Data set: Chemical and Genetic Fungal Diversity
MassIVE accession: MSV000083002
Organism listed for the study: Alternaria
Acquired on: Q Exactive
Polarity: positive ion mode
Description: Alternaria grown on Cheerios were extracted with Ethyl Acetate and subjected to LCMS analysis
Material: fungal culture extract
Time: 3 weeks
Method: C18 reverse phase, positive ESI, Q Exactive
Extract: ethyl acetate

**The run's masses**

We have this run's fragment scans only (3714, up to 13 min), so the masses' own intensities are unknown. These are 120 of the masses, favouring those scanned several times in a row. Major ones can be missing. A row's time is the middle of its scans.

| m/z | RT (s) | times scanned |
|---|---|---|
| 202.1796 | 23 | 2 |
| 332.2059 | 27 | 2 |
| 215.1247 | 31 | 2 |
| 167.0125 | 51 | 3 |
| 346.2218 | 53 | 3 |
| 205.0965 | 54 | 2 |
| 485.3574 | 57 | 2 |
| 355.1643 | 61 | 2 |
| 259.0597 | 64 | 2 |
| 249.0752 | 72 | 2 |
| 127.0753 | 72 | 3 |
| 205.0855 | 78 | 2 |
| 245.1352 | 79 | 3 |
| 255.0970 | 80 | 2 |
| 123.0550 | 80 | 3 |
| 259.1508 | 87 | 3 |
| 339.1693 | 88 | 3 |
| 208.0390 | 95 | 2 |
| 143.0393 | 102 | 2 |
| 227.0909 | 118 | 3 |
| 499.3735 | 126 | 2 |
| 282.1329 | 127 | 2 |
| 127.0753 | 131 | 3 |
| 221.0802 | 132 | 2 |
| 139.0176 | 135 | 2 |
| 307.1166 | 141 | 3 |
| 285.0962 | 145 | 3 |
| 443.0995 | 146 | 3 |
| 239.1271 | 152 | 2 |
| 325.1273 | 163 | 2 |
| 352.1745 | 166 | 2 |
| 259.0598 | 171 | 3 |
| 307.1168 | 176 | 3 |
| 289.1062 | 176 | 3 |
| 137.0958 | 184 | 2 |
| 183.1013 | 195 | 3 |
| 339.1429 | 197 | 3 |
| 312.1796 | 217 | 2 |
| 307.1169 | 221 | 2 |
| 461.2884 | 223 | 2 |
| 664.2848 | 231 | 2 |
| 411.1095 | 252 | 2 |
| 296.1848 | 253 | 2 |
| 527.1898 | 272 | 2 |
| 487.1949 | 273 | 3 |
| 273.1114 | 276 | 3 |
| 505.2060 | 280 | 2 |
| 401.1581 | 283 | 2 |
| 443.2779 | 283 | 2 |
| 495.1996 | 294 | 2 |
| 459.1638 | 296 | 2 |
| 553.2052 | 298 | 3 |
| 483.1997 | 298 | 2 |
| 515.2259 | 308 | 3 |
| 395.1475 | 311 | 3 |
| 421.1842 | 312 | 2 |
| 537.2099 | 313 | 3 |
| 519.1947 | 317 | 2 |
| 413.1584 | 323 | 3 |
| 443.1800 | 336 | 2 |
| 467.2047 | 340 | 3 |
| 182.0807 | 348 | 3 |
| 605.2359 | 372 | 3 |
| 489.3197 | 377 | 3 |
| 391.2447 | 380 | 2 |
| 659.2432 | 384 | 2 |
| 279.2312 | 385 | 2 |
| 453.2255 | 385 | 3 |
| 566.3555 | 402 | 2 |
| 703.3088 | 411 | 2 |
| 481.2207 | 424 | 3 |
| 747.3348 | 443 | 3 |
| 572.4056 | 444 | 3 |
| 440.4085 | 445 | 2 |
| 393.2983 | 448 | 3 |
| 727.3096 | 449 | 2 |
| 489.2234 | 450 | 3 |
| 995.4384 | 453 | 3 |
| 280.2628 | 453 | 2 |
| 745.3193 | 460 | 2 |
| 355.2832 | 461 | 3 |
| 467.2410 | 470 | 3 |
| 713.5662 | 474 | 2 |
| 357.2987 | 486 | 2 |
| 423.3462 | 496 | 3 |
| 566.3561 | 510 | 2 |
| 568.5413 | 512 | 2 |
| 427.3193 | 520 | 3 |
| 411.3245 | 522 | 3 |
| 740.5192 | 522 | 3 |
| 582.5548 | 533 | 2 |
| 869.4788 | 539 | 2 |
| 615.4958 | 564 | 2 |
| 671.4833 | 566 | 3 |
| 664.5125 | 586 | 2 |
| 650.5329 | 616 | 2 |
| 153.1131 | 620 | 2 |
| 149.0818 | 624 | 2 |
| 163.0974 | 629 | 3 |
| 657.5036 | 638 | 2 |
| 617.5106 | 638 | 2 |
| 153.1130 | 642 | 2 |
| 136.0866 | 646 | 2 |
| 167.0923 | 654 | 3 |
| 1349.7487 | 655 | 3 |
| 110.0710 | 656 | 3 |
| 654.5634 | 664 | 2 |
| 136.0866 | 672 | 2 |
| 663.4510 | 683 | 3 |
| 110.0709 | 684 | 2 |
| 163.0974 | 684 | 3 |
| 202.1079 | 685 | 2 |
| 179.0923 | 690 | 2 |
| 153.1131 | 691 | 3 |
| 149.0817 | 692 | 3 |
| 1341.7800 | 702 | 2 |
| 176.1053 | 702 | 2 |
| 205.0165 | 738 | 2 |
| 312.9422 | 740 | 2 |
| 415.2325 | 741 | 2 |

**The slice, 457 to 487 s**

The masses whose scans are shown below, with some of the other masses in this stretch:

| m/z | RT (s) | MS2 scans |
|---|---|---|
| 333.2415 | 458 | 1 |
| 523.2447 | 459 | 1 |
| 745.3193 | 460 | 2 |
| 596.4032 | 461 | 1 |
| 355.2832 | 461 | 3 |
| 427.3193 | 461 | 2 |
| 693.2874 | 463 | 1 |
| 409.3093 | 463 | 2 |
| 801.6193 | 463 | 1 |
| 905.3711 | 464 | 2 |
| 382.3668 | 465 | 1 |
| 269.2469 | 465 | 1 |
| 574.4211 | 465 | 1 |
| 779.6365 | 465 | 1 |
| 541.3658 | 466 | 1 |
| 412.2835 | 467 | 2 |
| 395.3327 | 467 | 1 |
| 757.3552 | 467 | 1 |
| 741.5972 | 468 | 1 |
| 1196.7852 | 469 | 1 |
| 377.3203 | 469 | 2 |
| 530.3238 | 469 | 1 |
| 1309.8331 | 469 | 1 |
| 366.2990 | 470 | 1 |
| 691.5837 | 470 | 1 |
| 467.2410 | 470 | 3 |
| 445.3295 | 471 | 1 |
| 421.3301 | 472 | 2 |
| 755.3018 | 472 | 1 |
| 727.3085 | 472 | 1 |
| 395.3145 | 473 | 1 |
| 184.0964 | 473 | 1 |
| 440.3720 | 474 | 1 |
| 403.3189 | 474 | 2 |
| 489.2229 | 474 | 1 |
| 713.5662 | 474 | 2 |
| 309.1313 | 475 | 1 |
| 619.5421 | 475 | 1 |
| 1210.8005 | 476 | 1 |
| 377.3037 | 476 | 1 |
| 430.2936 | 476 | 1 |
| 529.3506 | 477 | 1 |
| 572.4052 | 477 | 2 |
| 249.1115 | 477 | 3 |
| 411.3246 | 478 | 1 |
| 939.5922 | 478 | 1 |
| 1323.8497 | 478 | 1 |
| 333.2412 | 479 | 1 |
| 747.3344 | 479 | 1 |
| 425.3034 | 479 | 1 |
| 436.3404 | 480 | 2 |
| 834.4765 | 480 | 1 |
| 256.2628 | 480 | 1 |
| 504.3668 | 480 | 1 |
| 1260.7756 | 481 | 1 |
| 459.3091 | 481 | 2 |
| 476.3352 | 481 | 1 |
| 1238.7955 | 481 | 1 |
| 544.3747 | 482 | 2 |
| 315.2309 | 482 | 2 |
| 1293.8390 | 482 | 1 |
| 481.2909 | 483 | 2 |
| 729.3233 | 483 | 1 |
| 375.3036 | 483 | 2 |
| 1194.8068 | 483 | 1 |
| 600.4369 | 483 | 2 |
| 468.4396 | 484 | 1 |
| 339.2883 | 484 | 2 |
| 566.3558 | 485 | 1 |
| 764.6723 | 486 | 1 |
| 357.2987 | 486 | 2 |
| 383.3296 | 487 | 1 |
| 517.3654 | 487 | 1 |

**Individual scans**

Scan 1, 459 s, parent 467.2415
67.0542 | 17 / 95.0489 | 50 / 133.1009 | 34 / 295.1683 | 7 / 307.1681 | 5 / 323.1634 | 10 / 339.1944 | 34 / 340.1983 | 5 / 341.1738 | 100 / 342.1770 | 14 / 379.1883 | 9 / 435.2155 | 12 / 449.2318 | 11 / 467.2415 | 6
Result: Best ion formula, uncertain: C28H35O6+.
Peaks:
67.0542: C5H7+
95.0489: C6H7O+
133.1009: C10H13+
295.1683: C20H23O2+
307.1681: C21H23O2+
323.1634: C21H23O3+
339.1944: C22H27O3+
341.1738: C21H25O4+
379.1883: C24H27O4+
435.2155: C27H31O5+
449.2318: C28H33O5+
467.2415: precursor

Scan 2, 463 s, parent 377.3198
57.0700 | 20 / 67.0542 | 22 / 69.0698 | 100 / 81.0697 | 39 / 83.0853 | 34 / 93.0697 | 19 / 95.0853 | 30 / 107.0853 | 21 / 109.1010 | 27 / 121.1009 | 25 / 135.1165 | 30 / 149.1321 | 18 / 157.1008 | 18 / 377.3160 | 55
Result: Formula candidates: C28H41+ 0.82. If C28H41+: fragment formulas: 157.1008 C12H13+, 149.1321 C11H17+, 135.1165 C10H15+, 121.1009 C9H13+, 109.1010 C8H13+, 107.0853 C8H11+, 95.0853 C7H11+, 93.0697 C7H9+, 83.0853 C6H11+, 81.0697 C6H9+, 69.0698 C5H9+, 67.0542 C5H7+, 57.0700 C4H9+. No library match.

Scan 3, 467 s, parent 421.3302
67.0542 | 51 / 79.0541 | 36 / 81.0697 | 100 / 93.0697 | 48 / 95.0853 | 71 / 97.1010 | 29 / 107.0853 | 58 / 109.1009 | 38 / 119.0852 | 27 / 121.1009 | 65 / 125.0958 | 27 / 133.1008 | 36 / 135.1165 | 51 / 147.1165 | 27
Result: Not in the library, but it fragments like Methyl Deoxycholate (COC(=O)CCC(C)C1CCC2C3CCC4CC(O)CCC4(C)C3CC(O)C12C) offset by +14.0157 = +CH2. So [M+H]+ of C26H44O4. Reads as one more CH2 (methylated form or homolog). The scaffold is a hypothesis.
Peaks:
67.0542: C5H7+
79.0541: C6H7+
81.0697: C6H9+
93.0697: C7H9+
95.0853: C7H11+
97.1010: C7H13+
107.0853: C8H11+
109.1009: C8H13+
119.0852: C9H11+
121.1009: C9H13+
133.1008: C10H13+
135.1165: C10H15+
147.1165: C11H15+

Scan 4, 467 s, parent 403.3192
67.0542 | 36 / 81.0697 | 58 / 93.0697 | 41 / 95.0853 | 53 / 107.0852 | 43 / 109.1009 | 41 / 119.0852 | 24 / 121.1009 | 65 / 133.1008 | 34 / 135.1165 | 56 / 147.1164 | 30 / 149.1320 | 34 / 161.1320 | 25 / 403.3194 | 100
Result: Elutes with scan 3, and together they fit one molecule, C26H44O4, as [M+H]+ there and [M+H-H2O]+ here. The ion is then C26H43O3+.
Peaks:
67.0542: C5H7+
81.0697: C6H9+
93.0697: C7H9+
95.0853: C7H11+
107.0852: C8H11+
109.1009: C8H13+
119.0852: C9H11+
121.1009: C9H13+
133.1008: C10H13+
135.1165: C10H15+
147.1164: C11H15+
149.1320: C11H17+
161.1320: C12H17+
403.3194: precursor

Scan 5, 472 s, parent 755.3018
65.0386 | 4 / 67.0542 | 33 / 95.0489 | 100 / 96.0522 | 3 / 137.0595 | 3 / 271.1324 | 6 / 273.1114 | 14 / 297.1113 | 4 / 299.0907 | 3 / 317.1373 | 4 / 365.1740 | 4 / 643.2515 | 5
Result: Formula candidates: C43H47O12+ 0.50; C26H51N4O21+ 0.21; C38H47N2O14+ 0.12. If right, neutral C43H46O12, [M+H]+. If C43H47O12+: fragment formulas: 643.2515 C37H39O10+, 317.1373 C18H21O5+, 273.1114 C16H17O4+, 271.1324 C17H19O3+, 95.0489 C6H7O+, 67.0542 C5H7+. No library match.

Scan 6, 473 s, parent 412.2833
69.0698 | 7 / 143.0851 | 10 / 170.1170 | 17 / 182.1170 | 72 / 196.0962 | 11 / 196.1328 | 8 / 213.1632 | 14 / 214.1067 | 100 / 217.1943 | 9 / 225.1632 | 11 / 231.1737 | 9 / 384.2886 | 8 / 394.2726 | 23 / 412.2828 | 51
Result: The ion is C26H38NO3+. Class: Prenol lipids.
Peaks:
69.0698: C5H9+
143.0851: C11H11+
170.1170: C9H16NO2+
182.1170: C10H16NO2+
196.0962: C10H14NO3+
196.1328: C11H18NO2+
213.1632: C16H21+
217.1943: C16H25+
225.1632: C17H21+
231.1737: C16H23O+
384.2886: C25H38NO2+
394.2726: C26H36NO2+
412.2828: precursor

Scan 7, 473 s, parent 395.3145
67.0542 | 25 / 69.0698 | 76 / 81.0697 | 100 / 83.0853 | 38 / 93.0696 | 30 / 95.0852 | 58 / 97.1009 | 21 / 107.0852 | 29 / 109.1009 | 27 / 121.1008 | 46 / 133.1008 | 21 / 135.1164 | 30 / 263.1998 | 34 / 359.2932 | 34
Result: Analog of FA 20:3; mass difference +88.0524, +C4H8O2. So [M+H]+ of C24H42O4. The formula is firmer than the structure.
Peaks:
67.0542: C5H7+
69.0698: C5H9+
81.0697: C6H9+
83.0853: C6H11+
93.0696: C7H9+
95.0852: C7H11+
97.1009: C7H13+
107.0852: C8H11+
109.1009: C8H13+
121.1008: C9H13+
133.1008: C10H13+
135.1164: C10H15+
263.1998: C17H27O2+
359.2932: C24H39O2+

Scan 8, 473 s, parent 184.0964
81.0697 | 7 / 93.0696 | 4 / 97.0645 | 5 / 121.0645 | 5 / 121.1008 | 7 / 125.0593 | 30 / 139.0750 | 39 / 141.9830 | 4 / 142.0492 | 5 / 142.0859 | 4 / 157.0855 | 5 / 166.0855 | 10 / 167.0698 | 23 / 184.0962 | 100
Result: The ion is C9H14NO3+.
Peaks:
81.0697: C6H9+
93.0696: C7H9+
97.0645: C6H9O+
121.0645: C8H9O+
125.0593: C7H9O2+
139.0750: C8H11O2+
142.0492: C6H8NO3+
142.0859: C7H12NO2+
157.0855: C8H13O3+
166.0855: C9H12NO2+
167.0698: C9H11O3+
184.0962: precursor

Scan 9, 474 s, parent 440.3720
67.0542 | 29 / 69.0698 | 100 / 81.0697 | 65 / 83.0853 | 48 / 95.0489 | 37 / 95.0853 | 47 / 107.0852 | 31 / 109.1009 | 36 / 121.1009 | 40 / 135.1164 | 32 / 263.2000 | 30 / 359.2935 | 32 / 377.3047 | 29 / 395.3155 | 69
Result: The ion is C26H50NO4+.
Peaks:
67.0542: C5H7+
69.0698: C5H9+
81.0697: C6H9+
83.0853: C6H11+
95.0489: C6H7O+
95.0853: C7H11+
107.0852: C8H11+
109.1009: C8H13+
121.1009: C9H13+
135.1164: C10H15+
359.2935: C24H39O2+
377.3047: C24H41O3+
395.3155: C24H43O4+

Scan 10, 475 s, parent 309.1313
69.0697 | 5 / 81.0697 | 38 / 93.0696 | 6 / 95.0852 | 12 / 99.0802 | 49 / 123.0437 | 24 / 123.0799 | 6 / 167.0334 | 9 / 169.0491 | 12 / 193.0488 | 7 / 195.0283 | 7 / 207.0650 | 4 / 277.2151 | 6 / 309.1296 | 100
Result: Low-mass fragments fit 169.0491 C8H9O4+, 123.0799 C8H11O+, 123.0437 C7H7O2+, 99.0802 C6H11O+, 95.0852 C7H11+, 93.0696 C7H9+, 81.0697 C6H9+, 69.0697 C5H9+. Formula candidates: C16H21O6+ 0.37. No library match. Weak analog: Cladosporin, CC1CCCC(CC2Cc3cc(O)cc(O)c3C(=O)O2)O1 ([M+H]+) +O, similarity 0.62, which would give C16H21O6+.

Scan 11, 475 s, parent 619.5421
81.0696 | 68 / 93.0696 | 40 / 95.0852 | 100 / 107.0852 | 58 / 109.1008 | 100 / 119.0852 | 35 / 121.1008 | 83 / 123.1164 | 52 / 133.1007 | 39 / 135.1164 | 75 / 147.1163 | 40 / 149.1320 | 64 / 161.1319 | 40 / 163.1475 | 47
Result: Precursor ion composition C43H71O2+; no structure assigned.
Peaks:
81.0696: C6H9+
93.0696: C7H9+
95.0852: C7H11+
107.0852: C8H11+
109.1008: C8H13+
119.0852: C9H11+
121.1008: C9H13+
123.1164: C9H15+
133.1007: C10H13+
135.1164: C10H15+
147.1163: C11H15+
149.1320: C11H17+
161.1319: C12H17+
163.1475: C12H19+

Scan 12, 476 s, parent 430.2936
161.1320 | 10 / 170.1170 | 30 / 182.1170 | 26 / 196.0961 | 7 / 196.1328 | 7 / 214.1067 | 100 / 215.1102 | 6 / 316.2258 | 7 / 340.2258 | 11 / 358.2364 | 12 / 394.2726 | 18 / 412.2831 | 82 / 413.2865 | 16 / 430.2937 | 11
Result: C26H39NO4, [M+H]+, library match (level 2). SMILES CCC(C)c1c(O)c(C(=O)C2C3C(C)CC(C)CC3C=CC2C2(C)OC2C)c(O)n1C.
Peaks:
161.1320: C12H17+
170.1170: C9H16NO2+
182.1170: C10H16NO2+
196.0961: C10H14NO3+
196.1328: C11H18NO2+
214.1067: C10H16NO4+
316.2258: C20H30NO2+
340.2258: C22H30NO2+
358.2364: C22H32NO3+
394.2726: C26H36NO2+
412.2831: C26H38NO3+
430.2937: precursor

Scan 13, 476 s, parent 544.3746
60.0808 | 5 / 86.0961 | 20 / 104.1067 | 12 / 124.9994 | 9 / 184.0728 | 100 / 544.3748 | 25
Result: The ion is C29H55NO6P+.
Peaks:
60.0808: C3H10N+
86.0961: C5H12N+
104.1067: C5H14NO+
124.9994: C2H6O4P+
184.0728: C5H15NO4P+
544.3748: precursor
Ranked candidates for C29H55NO6P [M]+:
CC1CC=CCCC=CCCCCCCCCCCCCC(OP(=O)(O)OCC[N+](C)(C)C)CC(=O)O1: 11%
something else: 89%

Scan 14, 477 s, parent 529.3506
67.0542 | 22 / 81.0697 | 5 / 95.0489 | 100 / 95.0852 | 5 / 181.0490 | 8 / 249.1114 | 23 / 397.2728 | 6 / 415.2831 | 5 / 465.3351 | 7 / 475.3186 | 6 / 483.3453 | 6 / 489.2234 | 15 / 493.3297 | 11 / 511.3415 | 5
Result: The ion is C32H49O6+.
Peaks:
67.0542: C5H7+
81.0697: C6H9+
95.0489: C6H7O+
95.0852: C7H11+
181.0490: C9H9O4+
249.1114: C14H17O4+
397.2728: C26H37O3+
415.2831: C26H39O4+
465.3351: C31H45O3+
475.3186: C32H43O3+
483.3453: C31H47O4+
493.3297: C32H45O4+
511.3415: C32H47O5+

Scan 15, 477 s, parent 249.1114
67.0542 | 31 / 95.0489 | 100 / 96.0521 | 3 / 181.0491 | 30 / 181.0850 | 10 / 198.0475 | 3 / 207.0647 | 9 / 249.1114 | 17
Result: The ion is C14H17O4+.
Peaks:
67.0542: C5H7+
95.0489: C6H7O+
181.0491: C9H9O4+
181.0850: C10H13O3+
207.0647: C11H11O4+
249.1114: precursor

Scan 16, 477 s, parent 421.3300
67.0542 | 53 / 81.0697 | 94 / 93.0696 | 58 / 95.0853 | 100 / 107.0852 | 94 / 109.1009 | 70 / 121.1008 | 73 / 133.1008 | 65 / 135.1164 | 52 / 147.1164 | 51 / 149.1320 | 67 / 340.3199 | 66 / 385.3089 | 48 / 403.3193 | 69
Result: The ion is C26H45O4+.
Peaks:
67.0542: C5H7+
81.0697: C6H9+
93.0696: C7H9+
95.0853: C7H11+
107.0852: C8H11+
109.1009: C8H13+
121.1008: C9H13+
133.1008: C10H13+
135.1164: C10H15+
147.1164: C11H15+
149.1320: C11H17+
385.3089: C26H41O2+
403.3193: C26H43O3+

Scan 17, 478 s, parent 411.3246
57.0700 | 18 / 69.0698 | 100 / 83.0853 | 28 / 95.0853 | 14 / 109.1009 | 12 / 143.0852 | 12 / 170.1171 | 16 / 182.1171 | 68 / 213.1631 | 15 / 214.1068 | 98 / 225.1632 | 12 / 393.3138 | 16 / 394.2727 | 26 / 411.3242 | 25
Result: The ion is C28H43O2+. A better scan would help confirm this.
Peaks:
57.0700: C4H9+
69.0698: C5H9+
83.0853: C6H11+
95.0853: C7H11+
109.1009: C8H13+
143.0852: C11H11+
213.1631: C16H21+
225.1632: C17H21+
393.3138: C28H41O+
411.3242: precursor

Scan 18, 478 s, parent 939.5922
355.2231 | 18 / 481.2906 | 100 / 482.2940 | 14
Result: C56H84NaO10+; most likely C28H42O5 as [2M+Na]+. No structure assigned. Class: Prenol lipids. Another ion of the same compound would help confirm this.
Peaks:
355.2231: C21H32NaO3+
481.2906: C28H42NaO5+

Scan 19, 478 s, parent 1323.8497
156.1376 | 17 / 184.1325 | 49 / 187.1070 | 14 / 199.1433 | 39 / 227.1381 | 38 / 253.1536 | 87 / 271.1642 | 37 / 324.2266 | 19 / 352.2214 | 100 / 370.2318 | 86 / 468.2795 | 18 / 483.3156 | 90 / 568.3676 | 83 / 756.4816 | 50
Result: Low-mass fragments fit 156.1376 C9H18NO+. No formula scored well. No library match.

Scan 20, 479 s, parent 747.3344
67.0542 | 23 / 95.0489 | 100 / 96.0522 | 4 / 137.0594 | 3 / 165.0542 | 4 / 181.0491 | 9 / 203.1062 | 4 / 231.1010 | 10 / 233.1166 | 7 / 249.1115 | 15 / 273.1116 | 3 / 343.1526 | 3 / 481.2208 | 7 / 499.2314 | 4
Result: Best ion formula, uncertain: C42H51O12+.
Peaks:
67.0542: C5H7+
95.0489: C6H7O+
181.0491: C9H9O4+
231.1010: C14H15O3+
233.1166: C14H17O3+
249.1115: C14H17O4+
481.2208: C28H33O7+
499.2314: C28H35O8+

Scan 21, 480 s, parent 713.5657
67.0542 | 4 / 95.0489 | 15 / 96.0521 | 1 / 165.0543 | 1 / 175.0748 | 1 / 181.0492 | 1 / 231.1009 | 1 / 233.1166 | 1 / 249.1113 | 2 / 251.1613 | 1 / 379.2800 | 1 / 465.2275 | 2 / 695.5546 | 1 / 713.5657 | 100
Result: Formula candidates: C40H77N2O8+ 0.64; C43H78NaO6+ 0.11. If right, neutral C40H76N2O8, [M+H]+. If C40H77N2O8+: assigned ions: 695.5546 C40H75N2O7+, 379.2800 C18H39N2O6+, 249.1113 C14H17O4+, 233.1166 C14H17O3+, 231.1009 C14H15O3+, 181.0492 C9H9O4+, 175.0748 C11H11O2+, 165.0543 C9H9O3+, 95.0489 C6H7O+, 67.0542 C5H7+. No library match.

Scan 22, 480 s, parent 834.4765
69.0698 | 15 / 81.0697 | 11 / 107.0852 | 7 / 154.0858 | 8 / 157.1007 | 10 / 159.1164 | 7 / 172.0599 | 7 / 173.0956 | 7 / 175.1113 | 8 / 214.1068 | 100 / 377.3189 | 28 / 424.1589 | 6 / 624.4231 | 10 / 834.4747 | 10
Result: Low-mass fragments fit 159.1164 C12H15+, 157.1007 C12H13+, 154.0858 C8H12NO2+, 107.0852 C8H11+, 81.0697 C6H9+, 69.0698 C5H9+. No formula scored well. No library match.

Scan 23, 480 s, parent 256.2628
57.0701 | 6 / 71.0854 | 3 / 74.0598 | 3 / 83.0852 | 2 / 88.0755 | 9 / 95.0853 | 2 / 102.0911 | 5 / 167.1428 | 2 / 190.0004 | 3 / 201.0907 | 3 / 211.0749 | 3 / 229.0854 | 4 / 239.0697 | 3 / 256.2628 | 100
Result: [M+H]+ of C16H33NO; a weak lead is Palmitamide, CCCCCCCCCCCCCCCC(N)=O or something close to it.
Peaks:
57.0701: C4H9+
71.0854: C5H11+
74.0598: C3H8NO+
83.0852: C6H11+
88.0755: C4H10NO+
95.0853: C7H11+
102.0911: C5H12NO+
256.2628: precursor

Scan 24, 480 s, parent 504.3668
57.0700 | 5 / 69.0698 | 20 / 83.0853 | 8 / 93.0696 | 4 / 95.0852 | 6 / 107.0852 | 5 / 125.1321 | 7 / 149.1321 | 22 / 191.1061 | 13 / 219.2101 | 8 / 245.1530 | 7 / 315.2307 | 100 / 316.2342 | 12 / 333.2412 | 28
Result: C30H50NO5+; most likely C30H46O5 as [M+NH4]+. No structure assigned.
Peaks:
57.0700: C4H9+
69.0698: C5H9+
83.0853: C6H11+
95.0852: C7H11+
107.0852: C8H11+
125.1321: C9H17+
149.1321: C11H17+
191.1061: C12H15O2+
219.2101: C16H27+
245.1530: C16H21O2+
315.2307: C21H31O2+
333.2412: C21H33O3+

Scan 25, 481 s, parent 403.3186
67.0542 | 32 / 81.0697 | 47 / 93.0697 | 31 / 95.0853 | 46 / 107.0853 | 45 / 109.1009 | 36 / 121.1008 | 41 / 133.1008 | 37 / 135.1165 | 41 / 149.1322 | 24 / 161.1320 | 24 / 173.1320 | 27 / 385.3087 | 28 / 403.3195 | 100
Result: This mass peaks at the same time as that of scan 3, and together they fit one molecule, C26H44O4, as [M+H]+ there and [M+H-H2O]+ here. The ion is then C26H43O3+.
Peaks:
67.0542: C5H7+
81.0697: C6H9+
93.0697: C7H9+
95.0853: C7H11+
107.0853: C8H11+
109.1009: C8H13+
121.1008: C9H13+
133.1008: C10H13+
135.1165: C10H15+
149.1322: C11H17+
161.1320: C12H17+
173.1320: C13H17+
385.3087: C26H41O2+
403.3195: precursor

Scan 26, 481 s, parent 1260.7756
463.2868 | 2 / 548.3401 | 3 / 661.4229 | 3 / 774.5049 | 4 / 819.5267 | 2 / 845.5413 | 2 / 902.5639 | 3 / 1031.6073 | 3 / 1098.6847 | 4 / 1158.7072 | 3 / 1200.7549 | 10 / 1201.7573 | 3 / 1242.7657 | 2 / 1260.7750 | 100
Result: Losses from the precursor: H2O to 1242.7657, C2H4O2 to 1200.7549. No formula scored well. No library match.

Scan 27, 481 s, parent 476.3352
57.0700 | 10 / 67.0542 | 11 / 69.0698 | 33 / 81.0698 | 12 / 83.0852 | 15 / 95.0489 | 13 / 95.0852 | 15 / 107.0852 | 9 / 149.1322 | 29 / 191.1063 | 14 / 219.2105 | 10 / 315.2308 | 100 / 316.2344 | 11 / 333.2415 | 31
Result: Appears at about the same time as scan 18, and the two masses fit one molecule, C28H42O5, as [2M+Na]+ there and [M+NH4]+ here. The ion is then C28H46NO5+.
Peaks:
57.0700: C4H9+
67.0542: C5H7+
69.0698: C5H9+
81.0698: C6H9+
83.0852: C6H11+
95.0489: C6H7O+
95.0852: C7H11+
107.0852: C8H11+
149.1322: C11H17+
191.1063: C12H15O2+
219.2105: C16H27+
315.2308: C21H31O2+
333.2415: C21H33O3+

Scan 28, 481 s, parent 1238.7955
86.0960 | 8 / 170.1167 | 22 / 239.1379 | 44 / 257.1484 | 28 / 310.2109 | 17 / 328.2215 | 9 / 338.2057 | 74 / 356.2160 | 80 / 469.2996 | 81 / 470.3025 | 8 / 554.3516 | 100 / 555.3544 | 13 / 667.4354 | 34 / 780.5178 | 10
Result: Low-mass fragments fit 86.0960 C5H12N+. No formula scored well. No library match.

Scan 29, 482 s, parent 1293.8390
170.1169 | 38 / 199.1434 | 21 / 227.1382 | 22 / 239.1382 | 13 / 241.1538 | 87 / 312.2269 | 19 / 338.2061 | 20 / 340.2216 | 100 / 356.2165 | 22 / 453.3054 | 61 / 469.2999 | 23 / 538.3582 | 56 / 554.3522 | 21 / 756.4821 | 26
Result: Low-mass fragments fit 170.1169 C9H16NO2+. No formula scored well. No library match.

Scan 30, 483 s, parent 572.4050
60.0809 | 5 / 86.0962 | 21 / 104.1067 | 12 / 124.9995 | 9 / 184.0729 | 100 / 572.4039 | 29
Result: A weak lead: LPC 23:2 or its isomer PC O-23:2, C31H60NO7P, [M+H-H2O]+.
Peaks:
60.0809: C3H10N+
86.0962: C5H12N+
104.1067: C5H14NO+
124.9995: C2H6O4P+
184.0729: C5H15NO4P+
572.4039: precursor

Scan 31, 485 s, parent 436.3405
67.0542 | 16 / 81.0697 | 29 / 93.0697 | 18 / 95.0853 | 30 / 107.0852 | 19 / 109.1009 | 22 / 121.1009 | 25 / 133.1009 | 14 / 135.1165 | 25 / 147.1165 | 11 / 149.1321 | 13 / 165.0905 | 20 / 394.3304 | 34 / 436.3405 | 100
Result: The ion is C26H46NO4+.
Peaks:
67.0542: C5H7+
81.0697: C6H9+
93.0697: C7H9+
95.0853: C7H11+
107.0852: C8H11+
109.1009: C8H13+
121.1009: C9H13+
133.1009: C10H13+
135.1165: C10H15+
147.1165: C11H15+
149.1321: C11H17+
165.0905: C10H13O2+
394.3304: C24H44NO3+
436.3405: precursor

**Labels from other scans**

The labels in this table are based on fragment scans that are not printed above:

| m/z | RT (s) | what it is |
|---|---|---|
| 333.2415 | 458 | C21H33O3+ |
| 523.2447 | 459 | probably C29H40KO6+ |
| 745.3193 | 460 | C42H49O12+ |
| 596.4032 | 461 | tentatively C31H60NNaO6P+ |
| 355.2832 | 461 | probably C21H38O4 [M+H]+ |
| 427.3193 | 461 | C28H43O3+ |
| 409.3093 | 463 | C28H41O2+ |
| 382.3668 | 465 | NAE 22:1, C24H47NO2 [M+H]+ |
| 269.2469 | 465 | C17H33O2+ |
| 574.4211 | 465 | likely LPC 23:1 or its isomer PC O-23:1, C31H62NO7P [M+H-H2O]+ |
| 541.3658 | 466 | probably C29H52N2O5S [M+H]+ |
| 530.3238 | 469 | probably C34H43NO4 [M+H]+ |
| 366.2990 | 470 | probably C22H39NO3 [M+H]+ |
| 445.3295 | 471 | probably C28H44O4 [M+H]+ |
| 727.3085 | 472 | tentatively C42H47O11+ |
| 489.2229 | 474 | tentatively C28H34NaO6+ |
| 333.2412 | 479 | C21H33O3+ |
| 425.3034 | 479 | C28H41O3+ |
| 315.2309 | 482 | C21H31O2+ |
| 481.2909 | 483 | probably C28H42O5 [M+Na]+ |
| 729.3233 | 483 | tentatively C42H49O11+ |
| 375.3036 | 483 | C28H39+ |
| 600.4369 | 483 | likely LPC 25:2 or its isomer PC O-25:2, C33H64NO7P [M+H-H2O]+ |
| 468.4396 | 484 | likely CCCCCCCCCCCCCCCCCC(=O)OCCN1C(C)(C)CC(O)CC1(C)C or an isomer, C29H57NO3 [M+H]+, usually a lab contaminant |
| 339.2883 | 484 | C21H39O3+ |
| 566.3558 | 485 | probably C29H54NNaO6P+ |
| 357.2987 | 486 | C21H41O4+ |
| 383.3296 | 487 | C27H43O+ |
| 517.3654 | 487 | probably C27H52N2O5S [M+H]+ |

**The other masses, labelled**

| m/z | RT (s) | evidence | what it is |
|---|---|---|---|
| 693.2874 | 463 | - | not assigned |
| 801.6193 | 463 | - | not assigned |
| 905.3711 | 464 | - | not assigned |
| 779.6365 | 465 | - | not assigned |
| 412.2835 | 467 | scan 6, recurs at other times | C26H38NO3+ (perhaps background, or a peak's tail) |
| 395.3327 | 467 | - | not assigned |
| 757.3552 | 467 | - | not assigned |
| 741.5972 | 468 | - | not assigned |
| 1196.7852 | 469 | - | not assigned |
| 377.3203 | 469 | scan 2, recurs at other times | not assigned (perhaps background, or a peak's tail) |
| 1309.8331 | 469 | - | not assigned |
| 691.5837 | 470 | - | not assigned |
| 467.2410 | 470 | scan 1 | tentatively C28H35O6+ |
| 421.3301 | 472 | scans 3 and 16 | probably C26H44O4 [M+H]+ |
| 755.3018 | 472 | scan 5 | not assigned |
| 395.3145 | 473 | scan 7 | probably C24H42O4 [M+H]+ |
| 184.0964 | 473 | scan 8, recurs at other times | C9H14NO3+ (perhaps background, or a peak's tail) |
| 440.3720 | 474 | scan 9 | C26H50NO4+ |
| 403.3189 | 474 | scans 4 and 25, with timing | probably [M+H-H2O]+ of the molecule that gives 421.3301 (C26H44O4) |
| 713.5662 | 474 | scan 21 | not assigned |
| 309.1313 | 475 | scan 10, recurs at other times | not assigned (perhaps background, or a peak's tail) |
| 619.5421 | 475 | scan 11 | C43H71O2+ |
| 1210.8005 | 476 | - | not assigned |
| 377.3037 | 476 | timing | probably [M+H-H2O]+ of the molecule that gives 395.3145 (C24H42O4) |
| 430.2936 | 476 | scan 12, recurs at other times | putatively CCC(C)c1c(O)c(C(=O)C2C3C(C)CC(C)CC3C=CC2C2(C)OC2C)c(O)n1C, C26H39NO4 [M+H]+ (perhaps background, or a peak's tail) |
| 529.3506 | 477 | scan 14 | C32H49O6+ |
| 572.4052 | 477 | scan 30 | tentatively LPC 23:2 or its isomer PC O-23:2, C31H60NO7P [M+H-H2O]+ |
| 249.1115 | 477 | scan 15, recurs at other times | C14H17O4+ (perhaps background, or a peak's tail) |
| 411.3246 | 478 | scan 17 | probably C28H43O2+ |
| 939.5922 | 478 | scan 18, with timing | probably [2M+Na]+ of the molecule that gives 481.2909 (C28H42O5) |
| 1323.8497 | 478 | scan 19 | not assigned |
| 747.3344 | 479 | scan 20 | tentatively C42H51O12+ |
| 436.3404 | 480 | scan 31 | C26H46NO4+ |
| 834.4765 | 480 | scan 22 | not assigned |
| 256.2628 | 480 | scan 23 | tentatively Palmitamide or an isomer, C16H33NO [M+H]+, usually a lab contaminant |
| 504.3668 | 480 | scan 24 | probably C30H46O5 [M+NH4]+ |
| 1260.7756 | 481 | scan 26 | not assigned |
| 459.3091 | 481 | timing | probably [M+H]+ of the molecule that gives 481.2909 (C28H42O5) |
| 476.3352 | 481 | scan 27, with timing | probably [M+NH4]+ of the molecule that gives 481.2909 (C28H42O5) |
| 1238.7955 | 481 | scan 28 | not assigned |
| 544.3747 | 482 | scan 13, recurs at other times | C29H55NO6P+ (perhaps background, or a peak's tail) |
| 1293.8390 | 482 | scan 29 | not assigned |
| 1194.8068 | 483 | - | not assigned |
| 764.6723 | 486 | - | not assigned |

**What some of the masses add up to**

- At 472 s, 2 masses probably come from one molecule, C26H44O4: 421.3301 [M+H]+ and 403.3189 [M+H-H2O]+.
- At 473 s, 2 masses probably come from one molecule, C24H42O4: 395.3145 [M+H]+ and 377.3037 [M+H-H2O]+.
- At 483 s, 4 masses probably come from one molecule, C28H42O5: 481.2909 [M+Na]+, 459.3091 [M+H]+, 476.3352 [M+NH4]+ and 939.5922 [2M+Na]+.